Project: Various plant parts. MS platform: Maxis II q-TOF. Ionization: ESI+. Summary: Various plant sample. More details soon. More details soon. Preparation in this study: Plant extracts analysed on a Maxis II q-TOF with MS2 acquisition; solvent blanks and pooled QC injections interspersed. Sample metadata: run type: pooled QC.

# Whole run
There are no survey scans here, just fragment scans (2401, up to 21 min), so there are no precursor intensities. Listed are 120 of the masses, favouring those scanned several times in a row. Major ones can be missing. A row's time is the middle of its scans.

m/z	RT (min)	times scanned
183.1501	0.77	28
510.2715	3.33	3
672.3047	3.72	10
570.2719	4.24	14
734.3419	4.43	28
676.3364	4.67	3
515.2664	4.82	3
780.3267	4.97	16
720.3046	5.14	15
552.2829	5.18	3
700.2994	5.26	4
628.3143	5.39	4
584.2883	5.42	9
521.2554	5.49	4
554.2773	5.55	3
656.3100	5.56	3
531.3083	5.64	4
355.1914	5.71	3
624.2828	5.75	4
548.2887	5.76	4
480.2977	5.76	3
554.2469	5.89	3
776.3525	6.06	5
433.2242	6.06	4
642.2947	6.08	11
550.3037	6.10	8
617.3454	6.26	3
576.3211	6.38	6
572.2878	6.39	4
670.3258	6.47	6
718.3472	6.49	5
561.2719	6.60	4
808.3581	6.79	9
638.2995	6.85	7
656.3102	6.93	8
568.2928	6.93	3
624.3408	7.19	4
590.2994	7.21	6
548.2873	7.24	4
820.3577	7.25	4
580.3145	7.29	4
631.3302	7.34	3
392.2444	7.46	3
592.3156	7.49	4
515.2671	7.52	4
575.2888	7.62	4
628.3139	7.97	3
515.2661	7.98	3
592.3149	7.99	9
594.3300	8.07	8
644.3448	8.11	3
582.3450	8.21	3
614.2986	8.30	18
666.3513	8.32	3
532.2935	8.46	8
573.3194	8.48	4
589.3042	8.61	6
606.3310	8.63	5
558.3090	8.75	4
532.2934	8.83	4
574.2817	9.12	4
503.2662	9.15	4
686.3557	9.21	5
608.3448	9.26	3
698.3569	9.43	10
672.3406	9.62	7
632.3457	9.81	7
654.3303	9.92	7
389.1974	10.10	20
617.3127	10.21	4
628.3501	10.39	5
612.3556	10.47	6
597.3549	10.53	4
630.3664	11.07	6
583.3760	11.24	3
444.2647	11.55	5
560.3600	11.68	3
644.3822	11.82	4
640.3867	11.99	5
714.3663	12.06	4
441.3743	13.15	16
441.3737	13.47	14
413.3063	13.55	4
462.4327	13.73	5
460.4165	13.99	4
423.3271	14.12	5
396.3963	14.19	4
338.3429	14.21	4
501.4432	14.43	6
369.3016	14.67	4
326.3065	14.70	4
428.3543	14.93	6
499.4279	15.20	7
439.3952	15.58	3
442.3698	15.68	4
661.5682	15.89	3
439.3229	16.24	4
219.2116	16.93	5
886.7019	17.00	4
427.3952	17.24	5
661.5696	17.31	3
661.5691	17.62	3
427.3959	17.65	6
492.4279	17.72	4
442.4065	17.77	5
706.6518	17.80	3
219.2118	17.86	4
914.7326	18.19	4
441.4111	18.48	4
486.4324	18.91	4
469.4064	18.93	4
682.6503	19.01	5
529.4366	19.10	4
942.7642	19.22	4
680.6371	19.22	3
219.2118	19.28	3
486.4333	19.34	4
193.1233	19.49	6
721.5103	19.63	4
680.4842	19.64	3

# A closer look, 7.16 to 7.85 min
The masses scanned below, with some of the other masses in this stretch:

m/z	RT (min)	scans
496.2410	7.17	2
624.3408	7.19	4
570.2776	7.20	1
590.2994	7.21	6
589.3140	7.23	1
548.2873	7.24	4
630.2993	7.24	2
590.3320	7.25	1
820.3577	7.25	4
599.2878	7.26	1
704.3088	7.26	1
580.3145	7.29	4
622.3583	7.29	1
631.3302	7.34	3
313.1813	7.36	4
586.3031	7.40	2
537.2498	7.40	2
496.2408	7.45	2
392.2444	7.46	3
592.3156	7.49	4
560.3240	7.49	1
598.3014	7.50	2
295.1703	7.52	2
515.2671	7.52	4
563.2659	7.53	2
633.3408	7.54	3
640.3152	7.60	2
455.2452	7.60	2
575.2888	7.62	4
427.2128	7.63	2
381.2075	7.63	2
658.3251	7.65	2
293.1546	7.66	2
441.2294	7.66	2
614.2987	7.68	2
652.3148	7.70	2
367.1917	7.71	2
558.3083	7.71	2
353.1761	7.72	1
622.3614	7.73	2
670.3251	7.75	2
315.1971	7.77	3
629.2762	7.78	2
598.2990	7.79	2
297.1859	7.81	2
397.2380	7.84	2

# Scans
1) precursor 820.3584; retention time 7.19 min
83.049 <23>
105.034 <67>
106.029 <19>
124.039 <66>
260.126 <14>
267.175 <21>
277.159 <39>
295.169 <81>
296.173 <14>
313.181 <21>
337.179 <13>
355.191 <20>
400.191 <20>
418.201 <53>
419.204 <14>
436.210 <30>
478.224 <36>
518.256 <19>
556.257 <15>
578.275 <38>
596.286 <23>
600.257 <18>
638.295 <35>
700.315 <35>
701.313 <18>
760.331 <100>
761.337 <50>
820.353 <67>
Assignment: Precursor loses C2H4O2 to 760.331. Fragments: 760.331 C42H50NO12+, 295.169 C20H23O2+, 124.039 C6H6NO2+, 105.034 C7H5O+. Ion C44H54NO14+, likely [M+H]+ of C44H53NO14; structure open. (p = 0.80)

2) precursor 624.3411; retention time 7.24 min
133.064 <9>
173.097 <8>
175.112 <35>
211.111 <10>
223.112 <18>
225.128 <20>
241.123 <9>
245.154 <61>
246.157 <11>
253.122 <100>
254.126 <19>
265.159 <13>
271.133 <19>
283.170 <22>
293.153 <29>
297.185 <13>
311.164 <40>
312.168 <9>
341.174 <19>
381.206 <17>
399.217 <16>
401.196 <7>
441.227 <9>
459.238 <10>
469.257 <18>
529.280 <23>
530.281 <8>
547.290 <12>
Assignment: Ion C32H50NO11+, likely [M+NH4]+ of C32H46O11; structure open. A better scan would help confirm this. (p = 0.83)

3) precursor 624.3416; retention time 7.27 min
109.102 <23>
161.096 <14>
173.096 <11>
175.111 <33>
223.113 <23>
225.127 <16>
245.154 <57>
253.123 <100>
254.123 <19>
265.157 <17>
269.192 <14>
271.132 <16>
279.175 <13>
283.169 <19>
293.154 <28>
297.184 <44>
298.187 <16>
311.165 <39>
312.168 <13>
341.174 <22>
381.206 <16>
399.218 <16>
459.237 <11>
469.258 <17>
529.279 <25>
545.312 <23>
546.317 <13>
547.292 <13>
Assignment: Ion C32H50NO11+, likely [M+NH4]+ of C32H46O11; structure open. A better scan would help confirm this. (p = 0.80)

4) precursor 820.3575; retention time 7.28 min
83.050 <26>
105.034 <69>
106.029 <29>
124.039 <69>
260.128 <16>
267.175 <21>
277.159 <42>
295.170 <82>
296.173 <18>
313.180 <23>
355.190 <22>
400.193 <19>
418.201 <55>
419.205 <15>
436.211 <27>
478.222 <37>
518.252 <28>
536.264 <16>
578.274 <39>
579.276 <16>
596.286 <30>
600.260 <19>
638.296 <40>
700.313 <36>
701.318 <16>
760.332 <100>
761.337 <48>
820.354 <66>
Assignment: Precursor loses C2H4O2 to 760.332. Ion C44H54NO14+, likely [M+H]+ of C44H53NO14; structure open. (p = 0.80)

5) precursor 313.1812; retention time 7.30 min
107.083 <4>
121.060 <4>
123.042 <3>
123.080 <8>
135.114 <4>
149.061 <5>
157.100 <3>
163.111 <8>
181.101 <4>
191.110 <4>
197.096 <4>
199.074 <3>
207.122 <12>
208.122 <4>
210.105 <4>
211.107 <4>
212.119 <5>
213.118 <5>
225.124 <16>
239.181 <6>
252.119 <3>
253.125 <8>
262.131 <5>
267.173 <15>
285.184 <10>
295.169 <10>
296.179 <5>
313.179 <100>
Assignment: Precursor loses H2O to 295.169, CO to 285.184, CH2O2 to 267.173, C2H2O3 to 239.181. Assigned product ions: 295.169 C20H23O2+, 285.184 C19H25O2+, 267.173 C19H23O+, 123.080 C8H11O+. Best ion formula, uncertain: C20H25O3+. May be an in-source fragment. (p = 0.80)

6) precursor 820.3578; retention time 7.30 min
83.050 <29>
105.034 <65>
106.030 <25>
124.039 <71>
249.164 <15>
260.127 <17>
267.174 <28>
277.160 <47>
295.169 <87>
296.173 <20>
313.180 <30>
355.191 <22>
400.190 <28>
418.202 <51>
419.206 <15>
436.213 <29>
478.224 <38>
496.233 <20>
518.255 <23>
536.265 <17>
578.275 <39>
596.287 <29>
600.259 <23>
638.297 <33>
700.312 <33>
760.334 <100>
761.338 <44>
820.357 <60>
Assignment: Precursor loses C2H4O2 to 760.334. Peaks explained: 760.334 C42H50NO12+, 295.169 C20H23O2+, 124.039 C6H6NO2+. Ion C44H54NO14+, likely [M+H]+ of C44H53NO14; structure open. (p = 0.80)

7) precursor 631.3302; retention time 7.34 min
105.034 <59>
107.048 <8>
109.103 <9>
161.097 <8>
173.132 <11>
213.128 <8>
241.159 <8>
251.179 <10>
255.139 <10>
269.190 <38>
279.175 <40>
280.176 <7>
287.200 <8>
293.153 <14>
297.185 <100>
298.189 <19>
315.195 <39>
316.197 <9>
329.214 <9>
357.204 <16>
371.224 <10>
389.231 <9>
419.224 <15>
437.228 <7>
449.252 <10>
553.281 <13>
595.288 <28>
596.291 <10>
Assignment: Precursor loses C6H6 to 553.281. Best ion formula, uncertain: C33H47N2O10+. This ion alone may not settle the call. (p = 0.76)

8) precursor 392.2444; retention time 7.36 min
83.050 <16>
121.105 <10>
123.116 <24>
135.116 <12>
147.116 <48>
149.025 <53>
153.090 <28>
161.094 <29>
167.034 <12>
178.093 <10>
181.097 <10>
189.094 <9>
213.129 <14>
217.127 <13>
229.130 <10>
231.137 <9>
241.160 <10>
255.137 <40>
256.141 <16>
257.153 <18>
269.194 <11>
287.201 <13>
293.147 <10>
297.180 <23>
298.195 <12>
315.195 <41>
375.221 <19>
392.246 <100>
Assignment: Assigned product ions: 315.195 C20H27O3+, 161.094 C11H13O+, 153.090 C9H13O2+, 149.025 C8H5O3+, 147.116 C11H15+, 123.116 C9H15+. Best ion formula, uncertain: C22H34NO5+. (p = 0.57)

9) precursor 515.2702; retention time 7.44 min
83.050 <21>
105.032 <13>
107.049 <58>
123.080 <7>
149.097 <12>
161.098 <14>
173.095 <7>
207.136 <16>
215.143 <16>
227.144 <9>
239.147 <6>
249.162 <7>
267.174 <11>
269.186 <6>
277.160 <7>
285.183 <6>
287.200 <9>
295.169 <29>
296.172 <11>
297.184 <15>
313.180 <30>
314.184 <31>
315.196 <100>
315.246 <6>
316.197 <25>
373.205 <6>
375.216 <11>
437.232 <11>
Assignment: Best ion formula, uncertain: C29H39O8+. A better scan would help confirm this. (p = 0.73)

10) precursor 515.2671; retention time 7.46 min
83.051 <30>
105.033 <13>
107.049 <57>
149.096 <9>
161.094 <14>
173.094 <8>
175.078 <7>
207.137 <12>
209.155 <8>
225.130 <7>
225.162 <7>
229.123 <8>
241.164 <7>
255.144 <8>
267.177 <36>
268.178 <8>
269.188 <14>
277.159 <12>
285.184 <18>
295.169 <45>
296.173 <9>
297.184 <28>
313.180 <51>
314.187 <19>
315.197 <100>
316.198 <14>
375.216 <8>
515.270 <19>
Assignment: Best ion formula, uncertain: C29H39O8+. A better scan would help confirm this. (p = 0.76)

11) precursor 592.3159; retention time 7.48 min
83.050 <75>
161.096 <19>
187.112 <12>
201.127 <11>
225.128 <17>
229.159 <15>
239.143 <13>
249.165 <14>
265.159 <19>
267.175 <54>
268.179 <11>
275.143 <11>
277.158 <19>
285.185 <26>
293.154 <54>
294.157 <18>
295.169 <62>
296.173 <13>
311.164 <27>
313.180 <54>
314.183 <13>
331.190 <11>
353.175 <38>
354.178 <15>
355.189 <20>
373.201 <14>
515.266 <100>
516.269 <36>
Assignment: Ion C31H46NO10+, likely [M+NH4]+ of C31H42O10; structure open. A better scan would help confirm this. (p = 0.90)

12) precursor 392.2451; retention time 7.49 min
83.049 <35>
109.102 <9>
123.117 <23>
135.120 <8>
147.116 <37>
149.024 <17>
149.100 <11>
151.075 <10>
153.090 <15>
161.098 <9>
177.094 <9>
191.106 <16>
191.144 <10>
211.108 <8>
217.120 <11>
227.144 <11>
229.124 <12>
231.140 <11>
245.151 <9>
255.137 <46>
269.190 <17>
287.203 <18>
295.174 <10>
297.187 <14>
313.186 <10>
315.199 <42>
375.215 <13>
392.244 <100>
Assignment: Precursor loses NH3 to 375.215. Peaks explained: 287.203 C19H27O2+, 147.116 C11H15+, 123.117 C9H15+, 83.049 C5H7O+. The ion is C22H34NO5+. (p = 0.99)

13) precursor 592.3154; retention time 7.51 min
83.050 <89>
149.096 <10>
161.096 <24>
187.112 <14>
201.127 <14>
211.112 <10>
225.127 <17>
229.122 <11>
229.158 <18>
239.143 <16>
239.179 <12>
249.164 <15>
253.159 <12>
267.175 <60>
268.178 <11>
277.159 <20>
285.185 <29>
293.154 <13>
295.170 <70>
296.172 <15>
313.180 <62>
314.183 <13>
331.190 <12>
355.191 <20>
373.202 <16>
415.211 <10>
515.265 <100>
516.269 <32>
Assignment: Ion C31H46NO10+, likely [M+NH4]+ of C31H42O10; structure open. A better scan would help confirm this. (p = 0.92)

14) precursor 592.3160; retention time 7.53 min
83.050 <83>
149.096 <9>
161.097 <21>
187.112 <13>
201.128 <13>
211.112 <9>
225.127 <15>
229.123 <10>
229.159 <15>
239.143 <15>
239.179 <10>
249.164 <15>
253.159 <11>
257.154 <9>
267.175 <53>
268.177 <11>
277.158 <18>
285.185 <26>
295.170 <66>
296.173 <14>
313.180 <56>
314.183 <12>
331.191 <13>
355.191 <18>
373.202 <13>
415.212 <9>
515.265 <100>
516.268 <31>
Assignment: Ion C31H46NO10+, likely [M+NH4]+ of C31H42O10; structure open. A better scan would help confirm this. (p = 0.91)

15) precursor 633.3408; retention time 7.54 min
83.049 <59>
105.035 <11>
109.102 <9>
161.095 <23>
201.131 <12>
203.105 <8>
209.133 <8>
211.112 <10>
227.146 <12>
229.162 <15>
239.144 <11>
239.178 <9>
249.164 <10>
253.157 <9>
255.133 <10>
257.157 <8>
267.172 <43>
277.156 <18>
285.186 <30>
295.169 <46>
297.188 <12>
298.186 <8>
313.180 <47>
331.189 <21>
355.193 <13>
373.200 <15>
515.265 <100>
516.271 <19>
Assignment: Best ion formula, uncertain: C33H49N2O10+. This ion alone may not settle the call. (p = 0.70)

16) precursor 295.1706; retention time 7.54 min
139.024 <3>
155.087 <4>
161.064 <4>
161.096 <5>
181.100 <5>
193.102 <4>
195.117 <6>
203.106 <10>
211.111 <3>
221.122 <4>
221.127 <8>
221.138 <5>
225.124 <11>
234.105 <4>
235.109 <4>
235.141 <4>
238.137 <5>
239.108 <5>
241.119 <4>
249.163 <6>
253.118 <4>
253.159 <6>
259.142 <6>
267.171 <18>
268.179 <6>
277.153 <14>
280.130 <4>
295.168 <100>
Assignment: Precursor loses C2H2O to 253.159, CH2O2 to 249.163, C4H8 to 239.108. Peaks explained: 267.171 C19H23O+, 253.159 C18H21O+, 249.163 C19H21+, 203.106 C13H15O2+, 195.117 C15H15+, 161.096 C11H13O+. Best ion formula, uncertain: C20H23O2+.

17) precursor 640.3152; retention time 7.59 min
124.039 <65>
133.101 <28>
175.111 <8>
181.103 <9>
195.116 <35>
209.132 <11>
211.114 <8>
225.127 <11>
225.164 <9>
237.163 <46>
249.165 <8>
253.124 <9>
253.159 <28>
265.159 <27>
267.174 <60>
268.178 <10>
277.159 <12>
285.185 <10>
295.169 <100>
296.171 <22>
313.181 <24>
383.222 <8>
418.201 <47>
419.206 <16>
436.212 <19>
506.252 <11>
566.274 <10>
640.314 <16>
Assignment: Ion C35H46NO10+, likely [M+H]+ of C35H45NO10; structure open. A better scan would help confirm this. (p = 0.84)

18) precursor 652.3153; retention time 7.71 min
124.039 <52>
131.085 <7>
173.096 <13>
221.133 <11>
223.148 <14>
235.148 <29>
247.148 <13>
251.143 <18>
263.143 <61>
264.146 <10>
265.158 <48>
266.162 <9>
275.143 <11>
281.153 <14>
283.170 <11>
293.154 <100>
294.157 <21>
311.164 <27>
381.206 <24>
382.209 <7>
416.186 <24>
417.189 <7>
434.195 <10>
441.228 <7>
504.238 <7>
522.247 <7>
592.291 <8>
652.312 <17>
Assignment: Best ion formula, uncertain: C36H46NO10+. A better scan would help confirm this. (p = 0.70)

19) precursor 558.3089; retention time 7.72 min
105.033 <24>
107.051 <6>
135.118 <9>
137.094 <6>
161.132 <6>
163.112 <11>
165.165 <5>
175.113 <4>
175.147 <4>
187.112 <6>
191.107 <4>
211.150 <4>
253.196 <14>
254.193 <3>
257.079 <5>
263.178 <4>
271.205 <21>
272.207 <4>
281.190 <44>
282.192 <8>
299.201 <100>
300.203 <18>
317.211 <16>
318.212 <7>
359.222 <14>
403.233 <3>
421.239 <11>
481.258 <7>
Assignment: Assigned product ions: 317.211 C20H29O3+, 299.201 C20H27O2+, 281.190 C20H25O+, 271.205 C19H27O+, 253.196 C19H25+, 105.033 C7H5O+. Ion C31H44NO8+, likely [M+NH4]+ of C31H40O8; structure open. (p = 0.88)

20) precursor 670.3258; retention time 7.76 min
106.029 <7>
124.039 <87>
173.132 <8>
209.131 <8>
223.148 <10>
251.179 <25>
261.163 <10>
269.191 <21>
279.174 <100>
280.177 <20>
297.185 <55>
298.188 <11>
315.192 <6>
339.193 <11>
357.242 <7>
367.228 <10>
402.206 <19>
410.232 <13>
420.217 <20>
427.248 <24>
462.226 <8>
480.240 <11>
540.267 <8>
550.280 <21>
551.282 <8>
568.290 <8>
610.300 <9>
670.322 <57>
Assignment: Fragment formulas: 297.185 C20H25O2+, 279.174 C20H23O+, 124.039 C6H6NO2+. Ion C36H48NO11+, likely [M+H]+ of C36H47NO11; structure open. (p = 0.74).
Possible structures for C36H47NO11 [M+H]+ (probability): 23% C=C1CC(OC(C)=O)C(OC(=O)c2cccnc2)C(C)(C)C=CC(C)C(=O)C2(OC(C)=O)CC(C)C(OC(=O)C(C)C)C2C1OC(C)=O; 9% Esulatin M, (rel)-, C=C1C(OC(=O)C(C)C)CC(OC(=O)c2cccnc2)C(C)(C)C=CC(C)C(=O)C2(OC(C)=O)CC(C)C(OC(C)=O)C2C1OC(C)=O; 68% something else

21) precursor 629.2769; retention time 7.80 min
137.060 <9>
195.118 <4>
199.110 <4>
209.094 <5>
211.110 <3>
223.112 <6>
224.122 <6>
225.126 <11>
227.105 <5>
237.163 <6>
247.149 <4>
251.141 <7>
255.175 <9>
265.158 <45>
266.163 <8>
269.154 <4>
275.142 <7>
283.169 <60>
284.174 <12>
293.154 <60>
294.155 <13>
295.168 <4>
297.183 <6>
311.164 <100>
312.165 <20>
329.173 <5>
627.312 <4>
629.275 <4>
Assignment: Assigned product ions: 311.164 C20H23O3+, 293.154 C20H21O2+, 283.169 C19H23O2+. Tentatively Resiniferatoxin, C=C(C)C12CC(C)C34OC(Cc5ccccc5)(OC1C3C=C(COC(=O)Cc1ccc(O)c(OC)c1)CC1(O)C(=O)C(C)=CC14)O2 or a related isomer (C37H40O9, [M+H]+). (p = 0.69). Class: Prenol lipids.
Possible structures (probability): 16% Resiniferatoxin, C=C(C)C12CC(C)C34OC(Cc5ccccc5)(OC1C3C=C(COC(=O)Cc1ccc(O)c(OC)c1)CC1(O)C(=O)C(C)=CC14)O2 as [M+H]+; 10% C=C(C)C1(O)CC(C)C2(O)C(C=C(COC(=O)Cc3ccc(O)c(OC)c3)CC3(O)C(=O)C(C)=CC32)C1OC(=O)Cc1ccccc1 as [M+H-H2O]+; 4% Proresiniferatoxin, C=C(C)C1(O)CC(C)C2(O)C(C=C(COC(=O)Cc3cc(O)cc(OC)c3)CC3(O)C(=O)C(C)=CC32)C1OC(=O)Cc1ccccc1 as [M+H-H2O]+; 3% C=C(C)C1C(OC(=O)Cc2ccccc2)=CC(C)C2(O)C1C=C(COC(=O)Cc1ccc(O)c(OC)c1)CC1(O)C(=O)C(C)=CC12 as [M+H]+; 67% something else

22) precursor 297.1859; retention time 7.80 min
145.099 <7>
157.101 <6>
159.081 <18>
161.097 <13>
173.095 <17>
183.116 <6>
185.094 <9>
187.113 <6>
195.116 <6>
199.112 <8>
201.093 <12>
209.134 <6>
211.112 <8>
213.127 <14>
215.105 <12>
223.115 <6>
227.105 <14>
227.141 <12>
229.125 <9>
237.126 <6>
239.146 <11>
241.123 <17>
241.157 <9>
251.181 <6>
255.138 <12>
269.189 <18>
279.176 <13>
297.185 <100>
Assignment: Precursor loses H2O to 279.176, CO to 269.189, C3H6 to 255.138, C4H8 to 241.123. The ion is C20H25O2+. A better scan would help confirm this. (p = 0.94)

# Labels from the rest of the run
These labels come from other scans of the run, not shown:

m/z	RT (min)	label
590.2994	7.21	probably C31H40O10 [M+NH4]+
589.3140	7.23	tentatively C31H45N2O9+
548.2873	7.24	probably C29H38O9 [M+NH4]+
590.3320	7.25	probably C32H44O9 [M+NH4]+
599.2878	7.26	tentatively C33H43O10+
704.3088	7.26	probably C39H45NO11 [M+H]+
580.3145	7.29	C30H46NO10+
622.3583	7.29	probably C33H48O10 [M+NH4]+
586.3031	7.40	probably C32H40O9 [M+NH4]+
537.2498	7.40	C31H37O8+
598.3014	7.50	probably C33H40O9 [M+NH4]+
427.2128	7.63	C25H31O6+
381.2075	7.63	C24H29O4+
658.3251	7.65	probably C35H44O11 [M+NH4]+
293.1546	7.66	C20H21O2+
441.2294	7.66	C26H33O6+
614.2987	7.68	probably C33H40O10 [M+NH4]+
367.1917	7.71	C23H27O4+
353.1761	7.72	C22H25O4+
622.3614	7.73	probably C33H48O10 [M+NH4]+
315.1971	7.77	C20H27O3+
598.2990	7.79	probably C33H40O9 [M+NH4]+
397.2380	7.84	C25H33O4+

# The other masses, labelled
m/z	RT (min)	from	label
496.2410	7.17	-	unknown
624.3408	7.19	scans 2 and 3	probably C32H46O11 [M+NH4]+
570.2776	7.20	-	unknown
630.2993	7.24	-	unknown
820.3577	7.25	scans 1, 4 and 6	probably C44H53NO14 [M+H]+
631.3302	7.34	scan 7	tentatively C33H47N2O10+
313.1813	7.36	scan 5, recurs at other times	tentatively C20H25O3+ (perhaps background, or a peak's tail)
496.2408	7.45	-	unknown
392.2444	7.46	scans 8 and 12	tentatively C22H34NO5+
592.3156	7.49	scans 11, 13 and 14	probably C31H42O10 [M+NH4]+
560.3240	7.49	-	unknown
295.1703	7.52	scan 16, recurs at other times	tentatively C20H23O2+ (perhaps background, or a peak's tail)
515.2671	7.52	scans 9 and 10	tentatively C29H39O8+
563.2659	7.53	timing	probably [M+H-H2O]+ of the molecule that gives 598.3014 (C33H40O9)
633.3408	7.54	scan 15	tentatively C33H49N2O10+
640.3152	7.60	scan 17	probably C35H45NO10 [M+H]+
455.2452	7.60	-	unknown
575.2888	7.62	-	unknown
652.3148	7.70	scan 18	tentatively C36H46NO10+
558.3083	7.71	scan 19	probably C31H40O8 [M+NH4]+
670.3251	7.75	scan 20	probably C36H47NO11 [M+H]+
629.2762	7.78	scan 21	tentatively Resiniferatoxin or an isomer, C37H40O9 [M+H]+
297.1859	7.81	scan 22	probably C20H25O2+

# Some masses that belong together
- At 7.50 min, 2 masses probably come from one molecule, C33H40O9: 598.3014 [M+NH4]+ and 563.2659 [M+H-H2O]+.